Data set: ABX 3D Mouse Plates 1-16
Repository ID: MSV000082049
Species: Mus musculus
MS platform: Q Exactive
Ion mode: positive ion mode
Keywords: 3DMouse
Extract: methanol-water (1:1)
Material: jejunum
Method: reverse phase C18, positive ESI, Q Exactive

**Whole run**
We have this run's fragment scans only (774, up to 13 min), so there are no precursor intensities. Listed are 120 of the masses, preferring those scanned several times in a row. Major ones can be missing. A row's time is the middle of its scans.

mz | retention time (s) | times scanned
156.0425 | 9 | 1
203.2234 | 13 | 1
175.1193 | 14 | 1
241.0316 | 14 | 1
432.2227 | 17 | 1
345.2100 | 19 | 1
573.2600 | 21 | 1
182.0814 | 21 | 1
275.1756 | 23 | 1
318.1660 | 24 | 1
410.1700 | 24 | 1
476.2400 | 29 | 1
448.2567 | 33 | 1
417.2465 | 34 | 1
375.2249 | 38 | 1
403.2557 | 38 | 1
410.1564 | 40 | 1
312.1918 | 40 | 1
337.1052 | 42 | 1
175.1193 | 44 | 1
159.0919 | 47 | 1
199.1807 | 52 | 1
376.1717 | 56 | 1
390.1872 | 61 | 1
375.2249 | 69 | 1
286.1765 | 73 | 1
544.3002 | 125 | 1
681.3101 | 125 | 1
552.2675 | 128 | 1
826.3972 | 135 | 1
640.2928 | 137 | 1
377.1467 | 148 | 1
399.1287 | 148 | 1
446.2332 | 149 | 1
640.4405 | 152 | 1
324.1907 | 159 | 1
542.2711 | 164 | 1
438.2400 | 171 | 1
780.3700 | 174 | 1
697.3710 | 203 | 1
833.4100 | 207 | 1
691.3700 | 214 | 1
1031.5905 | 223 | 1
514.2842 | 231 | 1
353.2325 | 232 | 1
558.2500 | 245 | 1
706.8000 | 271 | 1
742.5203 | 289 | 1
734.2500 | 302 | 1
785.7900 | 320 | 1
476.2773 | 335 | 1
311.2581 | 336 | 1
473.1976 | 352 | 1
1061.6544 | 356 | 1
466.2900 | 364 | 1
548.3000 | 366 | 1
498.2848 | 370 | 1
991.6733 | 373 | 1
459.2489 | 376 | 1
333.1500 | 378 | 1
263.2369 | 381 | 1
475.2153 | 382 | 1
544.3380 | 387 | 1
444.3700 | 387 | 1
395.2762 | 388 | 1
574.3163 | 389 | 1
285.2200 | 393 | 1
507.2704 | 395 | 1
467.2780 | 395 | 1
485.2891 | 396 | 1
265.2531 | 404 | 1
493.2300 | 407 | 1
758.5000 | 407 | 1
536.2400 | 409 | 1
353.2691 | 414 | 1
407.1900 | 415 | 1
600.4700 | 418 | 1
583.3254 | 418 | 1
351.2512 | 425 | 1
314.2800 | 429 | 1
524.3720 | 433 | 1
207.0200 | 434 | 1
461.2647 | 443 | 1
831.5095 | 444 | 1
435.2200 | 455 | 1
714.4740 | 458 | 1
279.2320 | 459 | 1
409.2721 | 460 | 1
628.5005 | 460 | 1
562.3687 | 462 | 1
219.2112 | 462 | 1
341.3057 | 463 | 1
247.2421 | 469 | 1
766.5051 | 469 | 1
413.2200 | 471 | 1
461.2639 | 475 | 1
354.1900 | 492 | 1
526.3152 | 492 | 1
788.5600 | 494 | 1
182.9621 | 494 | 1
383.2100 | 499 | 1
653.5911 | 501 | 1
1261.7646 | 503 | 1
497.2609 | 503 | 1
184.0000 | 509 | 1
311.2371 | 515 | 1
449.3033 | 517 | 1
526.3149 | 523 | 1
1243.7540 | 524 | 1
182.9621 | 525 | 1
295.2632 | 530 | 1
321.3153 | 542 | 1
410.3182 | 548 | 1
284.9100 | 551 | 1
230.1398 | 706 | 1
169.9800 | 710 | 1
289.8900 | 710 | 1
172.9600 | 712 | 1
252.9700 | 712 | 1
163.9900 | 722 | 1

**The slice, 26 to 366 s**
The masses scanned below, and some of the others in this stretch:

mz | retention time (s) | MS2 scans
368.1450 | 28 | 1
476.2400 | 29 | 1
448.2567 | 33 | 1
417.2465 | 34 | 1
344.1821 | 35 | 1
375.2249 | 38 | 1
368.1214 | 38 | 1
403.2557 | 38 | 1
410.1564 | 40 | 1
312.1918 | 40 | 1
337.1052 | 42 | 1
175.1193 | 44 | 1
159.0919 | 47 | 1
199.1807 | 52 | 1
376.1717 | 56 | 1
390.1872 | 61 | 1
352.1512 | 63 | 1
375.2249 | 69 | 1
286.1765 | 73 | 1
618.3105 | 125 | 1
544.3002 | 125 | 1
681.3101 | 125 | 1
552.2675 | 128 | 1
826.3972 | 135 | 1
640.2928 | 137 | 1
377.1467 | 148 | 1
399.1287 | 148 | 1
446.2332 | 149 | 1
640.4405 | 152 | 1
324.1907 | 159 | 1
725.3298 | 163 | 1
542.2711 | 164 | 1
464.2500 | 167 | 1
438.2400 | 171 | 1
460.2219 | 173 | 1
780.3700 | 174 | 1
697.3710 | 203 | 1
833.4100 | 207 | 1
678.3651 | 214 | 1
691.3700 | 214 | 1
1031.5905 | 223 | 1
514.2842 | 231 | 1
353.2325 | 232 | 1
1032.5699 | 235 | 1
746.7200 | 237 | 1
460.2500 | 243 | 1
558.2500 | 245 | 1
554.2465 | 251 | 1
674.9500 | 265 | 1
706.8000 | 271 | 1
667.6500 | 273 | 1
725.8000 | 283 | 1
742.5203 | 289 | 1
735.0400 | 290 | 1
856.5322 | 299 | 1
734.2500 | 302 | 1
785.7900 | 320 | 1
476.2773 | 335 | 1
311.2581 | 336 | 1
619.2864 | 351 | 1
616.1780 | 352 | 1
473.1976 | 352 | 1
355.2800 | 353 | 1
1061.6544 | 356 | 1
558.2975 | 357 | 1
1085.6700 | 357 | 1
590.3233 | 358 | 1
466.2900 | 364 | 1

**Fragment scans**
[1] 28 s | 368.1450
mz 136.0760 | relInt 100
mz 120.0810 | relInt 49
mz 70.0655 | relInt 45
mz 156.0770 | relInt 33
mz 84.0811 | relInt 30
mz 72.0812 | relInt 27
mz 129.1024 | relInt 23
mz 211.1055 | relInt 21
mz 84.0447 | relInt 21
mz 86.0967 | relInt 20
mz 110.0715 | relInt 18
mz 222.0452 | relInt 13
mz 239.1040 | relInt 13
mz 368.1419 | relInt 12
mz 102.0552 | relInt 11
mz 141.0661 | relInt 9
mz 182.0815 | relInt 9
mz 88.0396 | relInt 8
C16H22N3O7+; most likely C16H21N3O7 as [M+H]+. No structure assigned.
Fragment ions:
- 368.1419: C16H22N3O7+ precursor
- 239.1040: C11H15N2O4+
- 182.0815: C9H12NO3+
- 156.0770: C6H10N3O2+
- 141.0661: C6H9N2O2+
- 136.0760: C8H10NO+
- 129.1024: C6H13N2O+
- 120.0810: C8H10N+
- 110.0715: C5H8N3+
- 102.0552: C4H8NO2+
- 88.0396: C3H6NO2+
- 86.0967: C5H12N+
- 84.0811: C5H10N+
- 84.0447: C4H6NO+
- 72.0812: C4H10N+
- 70.0655: C4H8N+

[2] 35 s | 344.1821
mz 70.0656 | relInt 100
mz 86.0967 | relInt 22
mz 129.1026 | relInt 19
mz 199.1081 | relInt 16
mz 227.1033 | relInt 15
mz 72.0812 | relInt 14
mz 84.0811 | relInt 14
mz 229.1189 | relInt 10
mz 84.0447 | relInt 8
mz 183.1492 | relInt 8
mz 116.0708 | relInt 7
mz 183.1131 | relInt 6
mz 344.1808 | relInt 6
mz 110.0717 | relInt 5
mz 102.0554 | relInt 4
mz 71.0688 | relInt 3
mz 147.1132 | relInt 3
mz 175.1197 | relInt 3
C15H26N3O6+; most likely C15H25N3O6 as [M+H]+. No structure assigned.
Fragment ions:
- 344.1808: C15H26N3O6+ precursor
- 229.1189: C10H17N2O4+
- 227.1033: C10H15N2O4+
- 199.1081: C9H15N2O3+
- 183.1492: C10H19N2O+
- 183.1131: C9H15N2O2+
- 129.1026: C6H13N2O+
- 116.0708: C5H10NO2+
- 110.0717: C5H8N3+
- 86.0967: C5H12N+
- 84.0811: C5H10N+
- 84.0447: C4H6NO+
- 72.0812: C4H10N+
- 70.0656: C4H8N+

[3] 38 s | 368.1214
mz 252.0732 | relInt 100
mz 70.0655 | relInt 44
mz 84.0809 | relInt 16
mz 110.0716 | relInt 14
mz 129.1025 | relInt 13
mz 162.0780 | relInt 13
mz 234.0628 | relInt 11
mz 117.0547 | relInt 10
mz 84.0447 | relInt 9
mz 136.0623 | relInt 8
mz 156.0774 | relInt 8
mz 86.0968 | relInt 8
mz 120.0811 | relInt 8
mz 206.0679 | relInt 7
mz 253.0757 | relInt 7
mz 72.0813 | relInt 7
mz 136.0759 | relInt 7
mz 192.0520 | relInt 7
C14H18N5O7+; most likely C14H17N5O7 as [M+H]+. No structure assigned. Class: Purine nucleosides.
Fragment ions:
- 252.0732: C9H10N5O4+
- 234.0628: C9H8N5O3+
- 206.0679: C8H8N5O2+
- 192.0520: C7H6N5O2+
- 162.0780: C7H8N5+
- 156.0774: C6H10N3O2+
- 136.0759: C8H10NO+
- 136.0623: C5H6N5+
- 129.1025: C6H13N2O+
- 120.0811: C8H10N+
- 117.0547: C5H9O3+
- 110.0716: C5H8N3+
- 86.0968: C5H12N+
- 84.0809: C5H10N+
- 84.0447: C4H6NO+
- 72.0813: C4H10N+
- 70.0655: C4H8N+
Chance of each structure for C14H17N5O7 [M+H]+:
- O=C(O)CC(Nc1ncnc2c1ncn2C1CC(O)C(CO)O1)C(=O)O (in silico): 0.22
- something else: 0.78

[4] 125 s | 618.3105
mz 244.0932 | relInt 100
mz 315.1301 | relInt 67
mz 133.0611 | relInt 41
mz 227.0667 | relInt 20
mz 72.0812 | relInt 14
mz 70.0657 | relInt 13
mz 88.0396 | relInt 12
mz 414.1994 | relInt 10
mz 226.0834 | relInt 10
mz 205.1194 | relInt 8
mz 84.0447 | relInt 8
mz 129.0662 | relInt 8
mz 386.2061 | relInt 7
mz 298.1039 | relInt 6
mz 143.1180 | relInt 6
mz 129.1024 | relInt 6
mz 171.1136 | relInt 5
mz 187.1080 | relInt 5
C25H44N7O11+; most likely C25H43N7O11 as [M+H]+. No structure assigned. Class: Carboxylic acids and derivatives.
Fragment ions:
- 298.1039: C12H16N3O6+
- 244.0932: C9H14N3O5+
- 227.0667: C9H11N2O5+
- 187.1080: C8H15N2O3+
- 171.1136: C8H15N2O2+
- 143.1180: C7H15N2O+
- 133.0611: C4H9N2O3+
- 129.1024: C6H13N2O+
- 129.0662: C5H9N2O2+
- 88.0396: C3H6NO2+
- 84.0447: C4H6NO+
- 72.0812: C4H10N+
- 70.0657: C4H8N+
Chance of each structure for C25H43N7O11 [M+H]+:
- CC(NC(=O)C(CCC(N)=O)NC(=O)C(N)CC(=O)O)C(=O)NC(C(=O)NC(CO)C(=O)NC(C(=O)O)C(C)C)C(C)C (in silico): 0.15
- something else: 0.85

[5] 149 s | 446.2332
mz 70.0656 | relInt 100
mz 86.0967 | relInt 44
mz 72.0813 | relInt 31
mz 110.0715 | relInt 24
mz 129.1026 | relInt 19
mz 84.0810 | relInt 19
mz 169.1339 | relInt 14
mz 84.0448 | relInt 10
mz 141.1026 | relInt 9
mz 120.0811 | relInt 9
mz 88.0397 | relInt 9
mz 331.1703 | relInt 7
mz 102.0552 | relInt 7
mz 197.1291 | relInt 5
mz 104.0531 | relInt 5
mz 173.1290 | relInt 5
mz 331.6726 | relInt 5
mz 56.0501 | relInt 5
Ion formula probably C20H36N3O6S+. This ion alone may not settle the call.
Fragment ions:
- 331.1703: C15H27N2O4S+
- 197.1291: C10H17N2O2+
- 173.1290: C8H17N2O2+
- 169.1339: C9H17N2O+
- 141.1026: C7H13N2O+
- 129.1026: C6H13N2O+
- 120.0811: C8H10N+
- 110.0715: C5H8N3+
- 104.0531: C4H10NS+
- 102.0552: C4H8NO2+
- 88.0397: C3H6NO2+
- 86.0967: C5H12N+
- 84.0810: C5H10N+
- 84.0448: C4H6NO+
- 72.0813: C4H10N+
- 70.0656: C4H8N+
- 56.0501: C3H6N+

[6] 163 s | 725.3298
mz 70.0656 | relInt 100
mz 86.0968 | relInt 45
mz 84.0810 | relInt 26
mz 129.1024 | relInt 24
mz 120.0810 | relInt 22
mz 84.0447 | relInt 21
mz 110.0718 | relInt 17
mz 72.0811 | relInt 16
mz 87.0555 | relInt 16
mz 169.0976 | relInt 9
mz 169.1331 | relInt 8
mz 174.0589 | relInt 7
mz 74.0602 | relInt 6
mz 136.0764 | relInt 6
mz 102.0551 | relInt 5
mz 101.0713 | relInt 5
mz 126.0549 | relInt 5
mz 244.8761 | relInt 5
C31H49N8O10S+; most likely C31H48N8O10S as [M+H]+. No structure assigned. Class: Polypeptides. A better scan would help confirm this.
Fragment ions:
- 174.0589: C7H12NO2S+
- 169.1331: C9H17N2O+
- 136.0764: C8H10NO+
- 129.1024: C6H13N2O+
- 126.0549: C6H8NO2+
- 120.0810: C8H10N+
- 110.0718: C5H8N3+
- 102.0551: C4H8NO2+
- 101.0713: C4H9N2O+
- 87.0555: C3H7N2O+
- 86.0968: C5H12N+
- 84.0810: C5H10N+
- 84.0447: C4H6NO+
- 74.0602: C3H8NO+
- 72.0811: C4H10N+
- 70.0656: C4H8N+
Chance of each structure for C31H48N8O10S [M+H]+:
- CSCCC(NC(C)=O)C(=O)NC(CC(N)=O)C(=O)NC(Cc1ccccc1)C(=O)NC(CO)C(=O)NCC(=O)NC(CCCCN)C(=O)O (in silico): 0.16
- something else: 0.84

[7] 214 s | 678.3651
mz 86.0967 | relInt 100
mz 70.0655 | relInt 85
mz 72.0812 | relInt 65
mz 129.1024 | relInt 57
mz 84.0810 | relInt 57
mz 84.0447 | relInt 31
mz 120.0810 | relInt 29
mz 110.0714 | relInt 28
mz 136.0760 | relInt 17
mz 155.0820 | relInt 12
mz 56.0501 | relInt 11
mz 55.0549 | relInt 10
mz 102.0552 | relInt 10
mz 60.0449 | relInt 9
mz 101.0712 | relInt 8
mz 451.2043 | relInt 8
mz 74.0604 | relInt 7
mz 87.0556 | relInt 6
By mass alone: 155.0820 C7H11N2O2+, 136.0760 C8H10NO+, 129.1024 C6H13N2O+, 120.0810 C8H10N+, 110.0714 C5H8N3+, 102.0552 C4H8NO2+, 101.0712 C4H9N2O+, 87.0556 C3H7N2O+, 86.0967 C5H12N+, 84.0810 C5H10N+, 84.0447 C4H6NO+, 74.0604 C3H8NO+, 72.0812 C4H10N+, 70.0655 C4H8N+, 60.0449 C2H6NO+, 56.0501 C3H6N+, 55.0549 C4H7+. Commonly read as 136.0760 (tyrosine immonium), 120.0810 (phenylalanine immonium), 110.0714 (histidine immonium), though other structures fit. No confident formula. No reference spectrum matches.

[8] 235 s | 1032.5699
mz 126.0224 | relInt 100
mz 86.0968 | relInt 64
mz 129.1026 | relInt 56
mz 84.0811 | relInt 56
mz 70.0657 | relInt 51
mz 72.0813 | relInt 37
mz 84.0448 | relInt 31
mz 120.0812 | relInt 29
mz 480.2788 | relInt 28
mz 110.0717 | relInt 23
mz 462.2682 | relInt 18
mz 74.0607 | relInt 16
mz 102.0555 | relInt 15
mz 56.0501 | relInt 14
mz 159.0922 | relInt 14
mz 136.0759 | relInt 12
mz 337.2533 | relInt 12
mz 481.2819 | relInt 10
Ion formula probably C54H86N3O12S2+. This ion alone may not settle the call.
Fragment ions:
- 480.2788: C26H42NO5S+
- 159.0922: C10H11N2+
- 136.0759: C8H10NO+
- 129.1026: C6H13N2O+
- 126.0224: C2H8NO3S+
- 120.0812: C8H10N+
- 110.0717: C5H8N3+
- 102.0555: C4H8NO2+
- 86.0968: C5H12N+
- 84.0811: C5H10N+
- 84.0448: C4H6NO+
- 74.0607: C3H8NO+
- 72.0813: C4H10N+
- 70.0657: C4H8N+
- 56.0501: C3H6N+

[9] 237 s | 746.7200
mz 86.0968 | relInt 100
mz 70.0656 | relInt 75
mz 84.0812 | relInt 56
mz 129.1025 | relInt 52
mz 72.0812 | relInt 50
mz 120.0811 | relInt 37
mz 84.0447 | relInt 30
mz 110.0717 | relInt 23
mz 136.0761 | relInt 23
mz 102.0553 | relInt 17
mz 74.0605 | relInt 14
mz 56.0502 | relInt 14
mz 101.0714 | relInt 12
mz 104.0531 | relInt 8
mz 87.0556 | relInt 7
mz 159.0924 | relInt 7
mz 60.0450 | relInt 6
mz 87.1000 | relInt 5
By mass alone: 159.0924 C10H11N2+, 136.0761 C8H10NO+, 129.1025 C6H13N2O+, 120.0811 C8H10N+, 110.0717 C5H8N3+, 102.0553 C4H8NO2+, 101.0714 C4H9N2O+, 87.0556 C3H7N2O+, 86.0968 C5H12N+, 84.0812 C5H10N+, 84.0447 C4H6NO+, 74.0605 C3H8NO+, 72.0812 C4H10N+, 70.0656 C4H8N+, 60.0450 C2H6NO+, 56.0502 C3H6N+. Commonly read as 136.0761 (tyrosine immonium), 120.0811 (phenylalanine immonium), 110.0717 (histidine immonium), though other structures fit. Formula candidates: C52H92NO+, score 0.38. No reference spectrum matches.

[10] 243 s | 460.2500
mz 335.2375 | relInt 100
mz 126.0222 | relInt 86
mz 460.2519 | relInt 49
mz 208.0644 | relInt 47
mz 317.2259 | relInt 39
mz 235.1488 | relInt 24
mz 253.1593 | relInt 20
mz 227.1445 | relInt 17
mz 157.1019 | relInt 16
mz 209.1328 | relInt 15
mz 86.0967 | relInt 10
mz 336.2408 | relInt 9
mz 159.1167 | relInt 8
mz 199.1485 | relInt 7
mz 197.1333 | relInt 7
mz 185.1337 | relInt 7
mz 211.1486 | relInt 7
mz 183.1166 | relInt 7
Ion formula probably C26H38NO4S+.
Fragment ions:
- 460.2519: C26H38NO4S+ precursor
- 335.2375: C24H31O+
- 317.2259: C24H29+
- 253.1593: C18H21O+
- 235.1488: C18H19+
- 227.1445: C16H19O+
- 211.1486: C16H19+
- 209.1328: C16H17+
- 208.0644: C7H14NO4S+
- 199.1485: C15H19+
- 197.1333: C15H17+
- 185.1337: C14H17+
- 183.1166: C14H15+
- 159.1167: C12H15+
- 157.1019: C12H13+
- 126.0222: C2H8NO3S+
- 86.0967: C5H12N+
Chance of each structure for C26H41NO6S [M+H-2H2O]+:
- CC(CCC(=O)NCCS(=O)(=O)O)C1CCC2C3C(=O)CC4CC(O)CCC4(C)C3C=CC12C (in silico): 0.12
- something else: 0.88

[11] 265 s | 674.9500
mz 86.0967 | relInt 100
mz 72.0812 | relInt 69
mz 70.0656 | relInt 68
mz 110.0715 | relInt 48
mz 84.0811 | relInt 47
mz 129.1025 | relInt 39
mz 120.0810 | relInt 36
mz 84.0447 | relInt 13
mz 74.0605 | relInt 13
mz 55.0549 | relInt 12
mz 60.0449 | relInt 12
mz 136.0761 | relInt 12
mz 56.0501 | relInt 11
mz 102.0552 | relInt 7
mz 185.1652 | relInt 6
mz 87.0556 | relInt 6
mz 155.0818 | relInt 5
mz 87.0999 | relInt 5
By mass alone: 155.0818 C7H11N2O2+, 136.0761 C8H10NO+, 129.1025 C6H13N2O+, 120.0810 C8H10N+, 110.0715 C5H8N3+, 102.0552 C4H8NO2+, 87.0556 C3H7N2O+, 86.0967 C5H12N+, 84.0811 C5H10N+, 84.0447 C4H6NO+, 74.0605 C3H8NO+, 72.0812 C4H10N+, 70.0656 C4H8N+, 60.0449 C2H6NO+, 56.0501 C3H6N+, 55.0549 C4H7+. Commonly read as 120.0810 (phenylalanine immonium), 110.0715 (histidine immonium), 86.0967 (leucine or isoleucine immonium), though other structures fit. No confident formula. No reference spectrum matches.

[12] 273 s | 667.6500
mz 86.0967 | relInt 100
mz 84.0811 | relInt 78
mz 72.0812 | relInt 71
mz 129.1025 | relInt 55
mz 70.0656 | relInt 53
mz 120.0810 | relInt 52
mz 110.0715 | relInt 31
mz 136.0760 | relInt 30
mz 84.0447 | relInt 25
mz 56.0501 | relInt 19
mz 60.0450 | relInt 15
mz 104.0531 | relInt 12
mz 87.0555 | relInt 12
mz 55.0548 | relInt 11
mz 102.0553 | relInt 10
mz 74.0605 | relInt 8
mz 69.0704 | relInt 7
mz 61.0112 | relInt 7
By mass alone: 136.0760 C8H10NO+, 129.1025 C6H13N2O+, 120.0810 C8H10N+, 110.0715 C5H8N3+, 102.0553 C4H8NO2+, 87.0555 C3H7N2O+, 86.0967 C5H12N+, 84.0811 C5H10N+, 84.0447 C4H6NO+, 74.0605 C3H8NO+, 72.0812 C4H10N+, 70.0656 C4H8N+, 69.0704 C5H9+, 60.0450 C2H6NO+, 56.0501 C3H6N+, 55.0548 C4H7+. Commonly read as 136.0760 (tyrosine immonium), 120.0810 (phenylalanine immonium), 110.0715 (histidine immonium), though other structures fit. Formula candidates: C45H83N2O+, score 0.26. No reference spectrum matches.

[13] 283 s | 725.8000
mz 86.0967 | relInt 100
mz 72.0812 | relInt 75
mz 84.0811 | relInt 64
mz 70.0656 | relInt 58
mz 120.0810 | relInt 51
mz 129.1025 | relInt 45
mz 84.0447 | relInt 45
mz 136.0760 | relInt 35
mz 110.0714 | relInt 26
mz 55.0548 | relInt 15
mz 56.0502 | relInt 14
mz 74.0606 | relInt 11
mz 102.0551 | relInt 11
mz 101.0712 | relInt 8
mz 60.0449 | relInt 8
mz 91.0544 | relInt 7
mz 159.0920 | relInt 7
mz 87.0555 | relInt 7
By mass alone: 159.0920 C10H11N2+, 136.0760 C8H10NO+, 129.1025 C6H13N2O+, 120.0810 C8H10N+, 110.0714 C5H8N3+, 102.0551 C4H8NO2+, 101.0712 C4H9N2O+, 91.0544 C7H7+, 87.0555 C3H7N2O+, 86.0967 C5H12N+, 84.0811 C5H10N+, 84.0447 C4H6NO+, 74.0606 C3H8NO+, 72.0812 C4H10N+, 70.0656 C4H8N+, 60.0449 C2H6NO+, 56.0502 C3H6N+, 55.0548 C4H7+. Commonly read as 136.0760 (tyrosine immonium), 120.0810 (phenylalanine immonium), 110.0714 (histidine immonium), though other structures fit. No confident formula. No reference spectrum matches.

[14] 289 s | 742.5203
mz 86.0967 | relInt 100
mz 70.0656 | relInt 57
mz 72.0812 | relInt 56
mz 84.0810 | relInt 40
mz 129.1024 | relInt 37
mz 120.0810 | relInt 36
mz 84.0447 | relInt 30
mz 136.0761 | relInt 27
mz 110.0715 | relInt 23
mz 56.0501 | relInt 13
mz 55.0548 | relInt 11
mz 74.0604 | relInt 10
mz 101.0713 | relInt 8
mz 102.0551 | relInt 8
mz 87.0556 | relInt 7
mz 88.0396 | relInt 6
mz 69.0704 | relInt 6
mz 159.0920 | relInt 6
By mass alone: 159.0920 C10H11N2+, 136.0761 C8H10NO+, 129.1024 C6H13N2O+, 120.0810 C8H10N+, 110.0715 C5H8N3+, 102.0551 C4H8NO2+, 101.0713 C4H9N2O+, 88.0396 C3H6NO2+, 87.0556 C3H7N2O+, 86.0967 C5H12N+, 84.0810 C5H10N+, 84.0447 C4H6NO+, 74.0604 C3H8NO+, 72.0812 C4H10N+, 70.0656 C4H8N+, 69.0704 C5H9+, 56.0501 C3H6N+, 55.0548 C4H7+. Commonly read as 136.0761 (tyrosine immonium), 120.0810 (phenylalanine immonium), 110.0715 (histidine immonium), though other structures fit. No confident formula. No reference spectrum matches.

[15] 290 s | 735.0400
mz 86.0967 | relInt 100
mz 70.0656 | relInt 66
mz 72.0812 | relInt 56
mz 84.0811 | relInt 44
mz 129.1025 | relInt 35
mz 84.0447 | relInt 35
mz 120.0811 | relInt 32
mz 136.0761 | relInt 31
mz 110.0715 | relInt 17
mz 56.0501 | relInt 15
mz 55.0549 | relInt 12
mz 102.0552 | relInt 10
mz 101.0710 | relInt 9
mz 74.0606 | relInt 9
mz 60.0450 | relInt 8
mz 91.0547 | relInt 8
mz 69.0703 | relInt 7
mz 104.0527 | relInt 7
By mass alone: 136.0761 C8H10NO+, 129.1025 C6H13N2O+, 120.0811 C8H10N+, 110.0715 C5H8N3+, 102.0552 C4H8NO2+, 101.0710 C4H9N2O+, 91.0547 C7H7+, 86.0967 C5H12N+, 84.0811 C5H10N+, 84.0447 C4H6NO+, 74.0606 C3H8NO+, 72.0812 C4H10N+, 70.0656 C4H8N+, 69.0703 C5H9+, 60.0450 C2H6NO+, 56.0501 C3H6N+, 55.0549 C4H7+. Commonly read as 136.0761 (tyrosine immonium), 120.0811 (phenylalanine immonium), 110.0715 (histidine immonium), though other structures fit. No confident formula. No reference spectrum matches.

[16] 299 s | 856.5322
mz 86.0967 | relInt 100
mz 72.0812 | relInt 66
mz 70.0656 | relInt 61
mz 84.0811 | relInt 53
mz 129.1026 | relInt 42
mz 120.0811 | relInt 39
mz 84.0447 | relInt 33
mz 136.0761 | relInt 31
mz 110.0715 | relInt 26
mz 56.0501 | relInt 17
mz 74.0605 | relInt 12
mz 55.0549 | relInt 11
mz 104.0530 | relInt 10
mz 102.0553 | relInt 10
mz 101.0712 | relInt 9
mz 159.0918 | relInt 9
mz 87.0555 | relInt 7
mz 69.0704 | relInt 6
By mass alone: 159.0918 C10H11N2+, 136.0761 C8H10NO+, 129.1026 C6H13N2O+, 120.0811 C8H10N+, 110.0715 C5H8N3+, 102.0553 C4H8NO2+, 101.0712 C4H9N2O+, 87.0555 C3H7N2O+, 86.0967 C5H12N+, 84.0811 C5H10N+, 84.0447 C4H6NO+, 74.0605 C3H8NO+, 72.0812 C4H10N+, 70.0656 C4H8N+, 69.0704 C5H9+, 56.0501 C3H6N+, 55.0549 C4H7+. Commonly read as 136.0761 (tyrosine immonium), 120.0811 (phenylalanine immonium), 110.0715 (histidine immonium), though other structures fit. No confident formula. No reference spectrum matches.

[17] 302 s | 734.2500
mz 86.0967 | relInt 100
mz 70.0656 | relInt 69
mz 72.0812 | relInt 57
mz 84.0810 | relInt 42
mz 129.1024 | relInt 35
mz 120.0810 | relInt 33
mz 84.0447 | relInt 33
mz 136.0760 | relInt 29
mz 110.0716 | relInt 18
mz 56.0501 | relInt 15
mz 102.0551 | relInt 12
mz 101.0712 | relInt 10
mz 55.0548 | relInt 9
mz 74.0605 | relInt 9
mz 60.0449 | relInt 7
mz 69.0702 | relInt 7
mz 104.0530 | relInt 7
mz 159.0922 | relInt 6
By mass alone: 159.0922 C10H11N2+, 136.0760 C8H10NO+, 129.1024 C6H13N2O+, 120.0810 C8H10N+, 110.0716 C5H8N3+, 102.0551 C4H8NO2+, 101.0712 C4H9N2O+, 86.0967 C5H12N+, 84.0810 C5H10N+, 84.0447 C4H6NO+, 74.0605 C3H8NO+, 72.0812 C4H10N+, 70.0656 C4H8N+, 69.0702 C5H9+, 60.0449 C2H6NO+, 56.0501 C3H6N+, 55.0548 C4H7+. Commonly read as 136.0760 (tyrosine immonium), 120.0810 (phenylalanine immonium), 110.0716 (histidine immonium), though other structures fit. No confident formula. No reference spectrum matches.

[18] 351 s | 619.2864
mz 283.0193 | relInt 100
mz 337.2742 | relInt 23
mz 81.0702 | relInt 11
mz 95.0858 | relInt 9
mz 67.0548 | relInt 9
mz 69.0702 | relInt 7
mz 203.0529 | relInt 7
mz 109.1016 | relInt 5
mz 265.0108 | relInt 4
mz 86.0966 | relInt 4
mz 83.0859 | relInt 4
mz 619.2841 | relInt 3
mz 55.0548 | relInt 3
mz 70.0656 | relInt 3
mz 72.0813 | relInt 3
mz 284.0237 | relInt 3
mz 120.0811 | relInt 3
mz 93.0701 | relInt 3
Lipid LPI 18:2 (C27H49O12P, [M+Na]+); chains and positions are not fixed.
Fragment ions:
- 619.2841: C27H49NaO12P+ precursor
- 337.2742: C21H37O3+
- 283.0193: C6H13NaO9P+
- 203.0529: C6H12NaO6+
- 109.1016: C8H13+
- 95.0858: C7H11+
- 81.0702: C6H9+
- 69.0702: C5H9+
- 67.0548: C5H7+

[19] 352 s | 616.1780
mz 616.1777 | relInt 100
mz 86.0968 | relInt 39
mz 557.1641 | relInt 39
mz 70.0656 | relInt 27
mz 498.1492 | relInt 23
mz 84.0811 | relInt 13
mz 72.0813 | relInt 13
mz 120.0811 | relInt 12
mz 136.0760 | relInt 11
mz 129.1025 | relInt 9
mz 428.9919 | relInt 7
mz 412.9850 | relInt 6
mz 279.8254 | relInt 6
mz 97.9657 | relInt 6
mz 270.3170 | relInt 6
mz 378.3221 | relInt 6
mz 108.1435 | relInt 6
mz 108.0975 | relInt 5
By mass alone: 136.0760 C8H10NO+, 129.1025 C6H13N2O+, 120.0811 C8H10N+, 86.0968 C5H12N+, 84.0811 C5H10N+, 72.0813 C4H10N+, 70.0656 C4H8N+. Commonly read as 136.0760 (tyrosine immonium), 120.0811 (phenylalanine immonium), 86.0968 (leucine or isoleucine immonium), though other structures fit. Formula candidates: C28H30N3O13+, score 0.17. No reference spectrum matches.

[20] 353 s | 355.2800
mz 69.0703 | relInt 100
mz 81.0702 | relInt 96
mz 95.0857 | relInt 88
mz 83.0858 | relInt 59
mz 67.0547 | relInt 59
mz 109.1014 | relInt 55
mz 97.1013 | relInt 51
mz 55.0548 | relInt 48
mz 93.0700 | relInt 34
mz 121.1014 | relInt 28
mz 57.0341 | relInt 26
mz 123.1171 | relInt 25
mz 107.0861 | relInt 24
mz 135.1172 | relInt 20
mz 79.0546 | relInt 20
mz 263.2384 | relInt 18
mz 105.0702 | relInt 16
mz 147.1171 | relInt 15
By mass alone: 147.1171 C11H15+, 135.1172 C10H15+, 123.1171 C9H15+, 121.1014 C9H13+, 109.1014 C8H13+, 107.0861 C8H11+, 105.0702 C8H9+, 97.1013 C7H13+, 95.0857 C7H11+, 93.0700 C7H9+, 83.0858 C6H11+, 81.0702 C6H9+, 79.0546 C6H7+, 69.0703 C5H9+, 67.0547 C5H7+, 57.0341 C3H5O+, 55.0548 C4H7+. No confident formula. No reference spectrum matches.

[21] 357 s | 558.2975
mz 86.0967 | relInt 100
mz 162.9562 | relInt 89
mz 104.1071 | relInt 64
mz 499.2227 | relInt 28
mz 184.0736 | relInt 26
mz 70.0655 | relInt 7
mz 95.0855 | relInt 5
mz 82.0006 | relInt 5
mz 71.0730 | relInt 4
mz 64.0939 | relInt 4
Ion formula probably C26H50KNO7P+. A better scan would help confirm this.
Fragment ions:
- 499.2227: C23H41KO7P+ (C3H9N lost)
- 162.9562: C2H5KO4P+
- 104.1071: C5H14NO+
- 95.0855: C7H11+
- 86.0967: C5H12N+
- 70.0655: C4H8N+

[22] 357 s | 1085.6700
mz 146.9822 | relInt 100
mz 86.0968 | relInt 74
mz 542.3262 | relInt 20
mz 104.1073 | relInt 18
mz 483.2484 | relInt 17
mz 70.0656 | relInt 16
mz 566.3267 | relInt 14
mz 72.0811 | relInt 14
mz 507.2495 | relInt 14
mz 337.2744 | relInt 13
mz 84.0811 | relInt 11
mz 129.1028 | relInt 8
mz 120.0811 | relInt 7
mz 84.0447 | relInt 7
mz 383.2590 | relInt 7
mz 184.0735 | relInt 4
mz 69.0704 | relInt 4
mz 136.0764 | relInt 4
By mass alone: 129.1028 C6H13N2O+, 120.0811 C8H10N+, 104.1073 C5H14NO+, 86.0968 C5H12N+, 84.0811 C5H10N+, 84.0447 C4H6NO+, 72.0811 C4H10N+, 70.0656 C4H8N+. Commonly read as 104.1073 (choline), 70.0656 (proline immonium), though other structures fit. No confident formula. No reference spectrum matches.

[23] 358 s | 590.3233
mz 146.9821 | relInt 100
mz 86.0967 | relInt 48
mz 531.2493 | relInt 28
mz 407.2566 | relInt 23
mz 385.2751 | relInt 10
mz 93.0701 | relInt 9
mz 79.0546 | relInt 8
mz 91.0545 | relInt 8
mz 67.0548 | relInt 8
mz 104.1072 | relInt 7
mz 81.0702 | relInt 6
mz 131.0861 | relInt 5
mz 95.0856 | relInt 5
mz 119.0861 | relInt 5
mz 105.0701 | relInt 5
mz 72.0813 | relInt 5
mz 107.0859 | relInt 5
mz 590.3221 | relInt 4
A weak lead: LPC 22:6, C30H50NO7P, [M+Na]+.
Fragment ions:
- 590.3221: C30H50NNaO7P+ precursor
- 531.2493: C27H41NaO7P+ (C3H9N lost)
- 385.2751: C25H37O3+
- 146.9821: C2H5NaO4P+
- 131.0861: C10H11+
- 119.0861: C9H11+
- 107.0859: C8H11+
- 105.0701: C8H9+
- 104.1072: C5H14NO+
- 95.0856: C7H11+
- 93.0701: C7H9+
- 91.0545: C7H7+
- 86.0967: C5H12N+
- 81.0702: C6H9+
- 79.0546: C6H7+
- 72.0813: C4H10N+
- 67.0548: C5H7+

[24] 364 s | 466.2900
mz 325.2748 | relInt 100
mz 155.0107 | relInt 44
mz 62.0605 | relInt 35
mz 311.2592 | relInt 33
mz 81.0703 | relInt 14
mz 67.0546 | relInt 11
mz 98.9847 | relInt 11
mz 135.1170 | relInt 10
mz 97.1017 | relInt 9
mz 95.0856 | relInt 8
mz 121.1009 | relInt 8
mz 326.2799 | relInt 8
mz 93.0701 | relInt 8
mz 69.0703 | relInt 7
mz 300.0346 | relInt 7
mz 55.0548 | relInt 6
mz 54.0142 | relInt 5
By mass alone: 135.1170 C10H15+, 121.1009 C9H13+, 97.1017 C7H13+, 95.0856 C7H11+, 93.0701 C7H9+, 81.0703 C6H9+, 69.0703 C5H9+, 67.0546 C5H7+, 62.0605 C2H8NO+, 55.0548 C4H7+. No confident formula. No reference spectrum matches.

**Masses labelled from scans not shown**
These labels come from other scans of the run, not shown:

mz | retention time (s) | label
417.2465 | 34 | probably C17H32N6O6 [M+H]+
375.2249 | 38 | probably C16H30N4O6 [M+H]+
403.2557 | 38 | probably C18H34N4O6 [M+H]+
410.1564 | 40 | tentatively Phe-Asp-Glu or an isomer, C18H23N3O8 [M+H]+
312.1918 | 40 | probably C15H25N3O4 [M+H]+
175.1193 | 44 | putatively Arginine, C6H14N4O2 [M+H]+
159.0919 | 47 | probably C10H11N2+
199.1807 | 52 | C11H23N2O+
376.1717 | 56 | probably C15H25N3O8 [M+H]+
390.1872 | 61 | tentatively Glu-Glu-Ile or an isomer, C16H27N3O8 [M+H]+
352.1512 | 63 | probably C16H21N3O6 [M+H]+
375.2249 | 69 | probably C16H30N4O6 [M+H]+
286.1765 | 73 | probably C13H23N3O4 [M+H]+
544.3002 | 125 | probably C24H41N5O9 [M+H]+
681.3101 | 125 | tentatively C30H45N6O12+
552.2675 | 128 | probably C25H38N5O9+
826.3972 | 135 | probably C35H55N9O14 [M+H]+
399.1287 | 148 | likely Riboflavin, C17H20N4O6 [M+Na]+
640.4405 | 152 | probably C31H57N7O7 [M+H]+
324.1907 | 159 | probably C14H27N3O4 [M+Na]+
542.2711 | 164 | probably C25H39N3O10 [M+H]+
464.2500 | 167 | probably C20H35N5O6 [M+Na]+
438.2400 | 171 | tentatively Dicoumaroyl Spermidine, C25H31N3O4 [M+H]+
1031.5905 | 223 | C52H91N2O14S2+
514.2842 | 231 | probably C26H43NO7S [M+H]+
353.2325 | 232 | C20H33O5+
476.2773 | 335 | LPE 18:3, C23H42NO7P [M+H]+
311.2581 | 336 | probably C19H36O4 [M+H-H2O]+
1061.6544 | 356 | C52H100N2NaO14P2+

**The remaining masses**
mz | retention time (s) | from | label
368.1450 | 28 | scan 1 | probably C16H21N3O7 [M+H]+
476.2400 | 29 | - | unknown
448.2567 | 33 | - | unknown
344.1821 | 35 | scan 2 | probably C15H25N3O6 [M+H]+
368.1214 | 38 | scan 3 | probably C14H17N5O7 [M+H]+
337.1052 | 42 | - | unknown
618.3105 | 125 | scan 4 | probably C25H43N7O11 [M+H]+
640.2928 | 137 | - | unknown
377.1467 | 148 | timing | probably [M+H]+ of the molecule that gives 399.1287 (likely Riboflavin)
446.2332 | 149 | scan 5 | tentatively C20H36N3O6S+
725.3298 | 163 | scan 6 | probably C31H48N8O10S [M+H]+
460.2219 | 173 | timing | probably [M+Na]+ of the molecule that gives 438.2400 (tentatively Dicoumaroyl Spermidine)
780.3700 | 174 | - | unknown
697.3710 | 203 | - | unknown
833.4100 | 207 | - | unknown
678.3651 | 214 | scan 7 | unknown
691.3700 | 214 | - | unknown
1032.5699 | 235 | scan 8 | tentatively C54H86N3O12S2+
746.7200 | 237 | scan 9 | unknown
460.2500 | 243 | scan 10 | tentatively C26H38NO4S+
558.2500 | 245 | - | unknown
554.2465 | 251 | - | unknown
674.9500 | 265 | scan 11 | unknown
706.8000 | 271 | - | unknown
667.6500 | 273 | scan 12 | unknown
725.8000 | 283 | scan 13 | unknown
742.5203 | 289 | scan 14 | unknown
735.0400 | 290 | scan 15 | unknown
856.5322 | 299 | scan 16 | unknown
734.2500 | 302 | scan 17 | unknown
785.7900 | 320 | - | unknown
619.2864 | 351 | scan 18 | LPI 18:2, C27H49O12P [M+Na]+
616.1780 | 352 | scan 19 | unknown
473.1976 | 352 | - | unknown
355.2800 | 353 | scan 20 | unknown
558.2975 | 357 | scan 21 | tentatively C26H50KNO7P+
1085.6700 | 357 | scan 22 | unknown
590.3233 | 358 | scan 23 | tentatively LPC 22:6, C30H50NO7P [M+Na]+
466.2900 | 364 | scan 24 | unknown

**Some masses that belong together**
- At 148 s, 2 masses probably come from one molecule, likely Riboflavin (C17H20N4O6): 399.1287 [M+Na]+ and 377.1467 [M+H]+.
- At 171 s, 2 masses probably come from one molecule, tentatively Dicoumaroyl Spermidine (C25H31N3O4): 438.2400 [M+H]+ and 460.2219 [M+Na]+.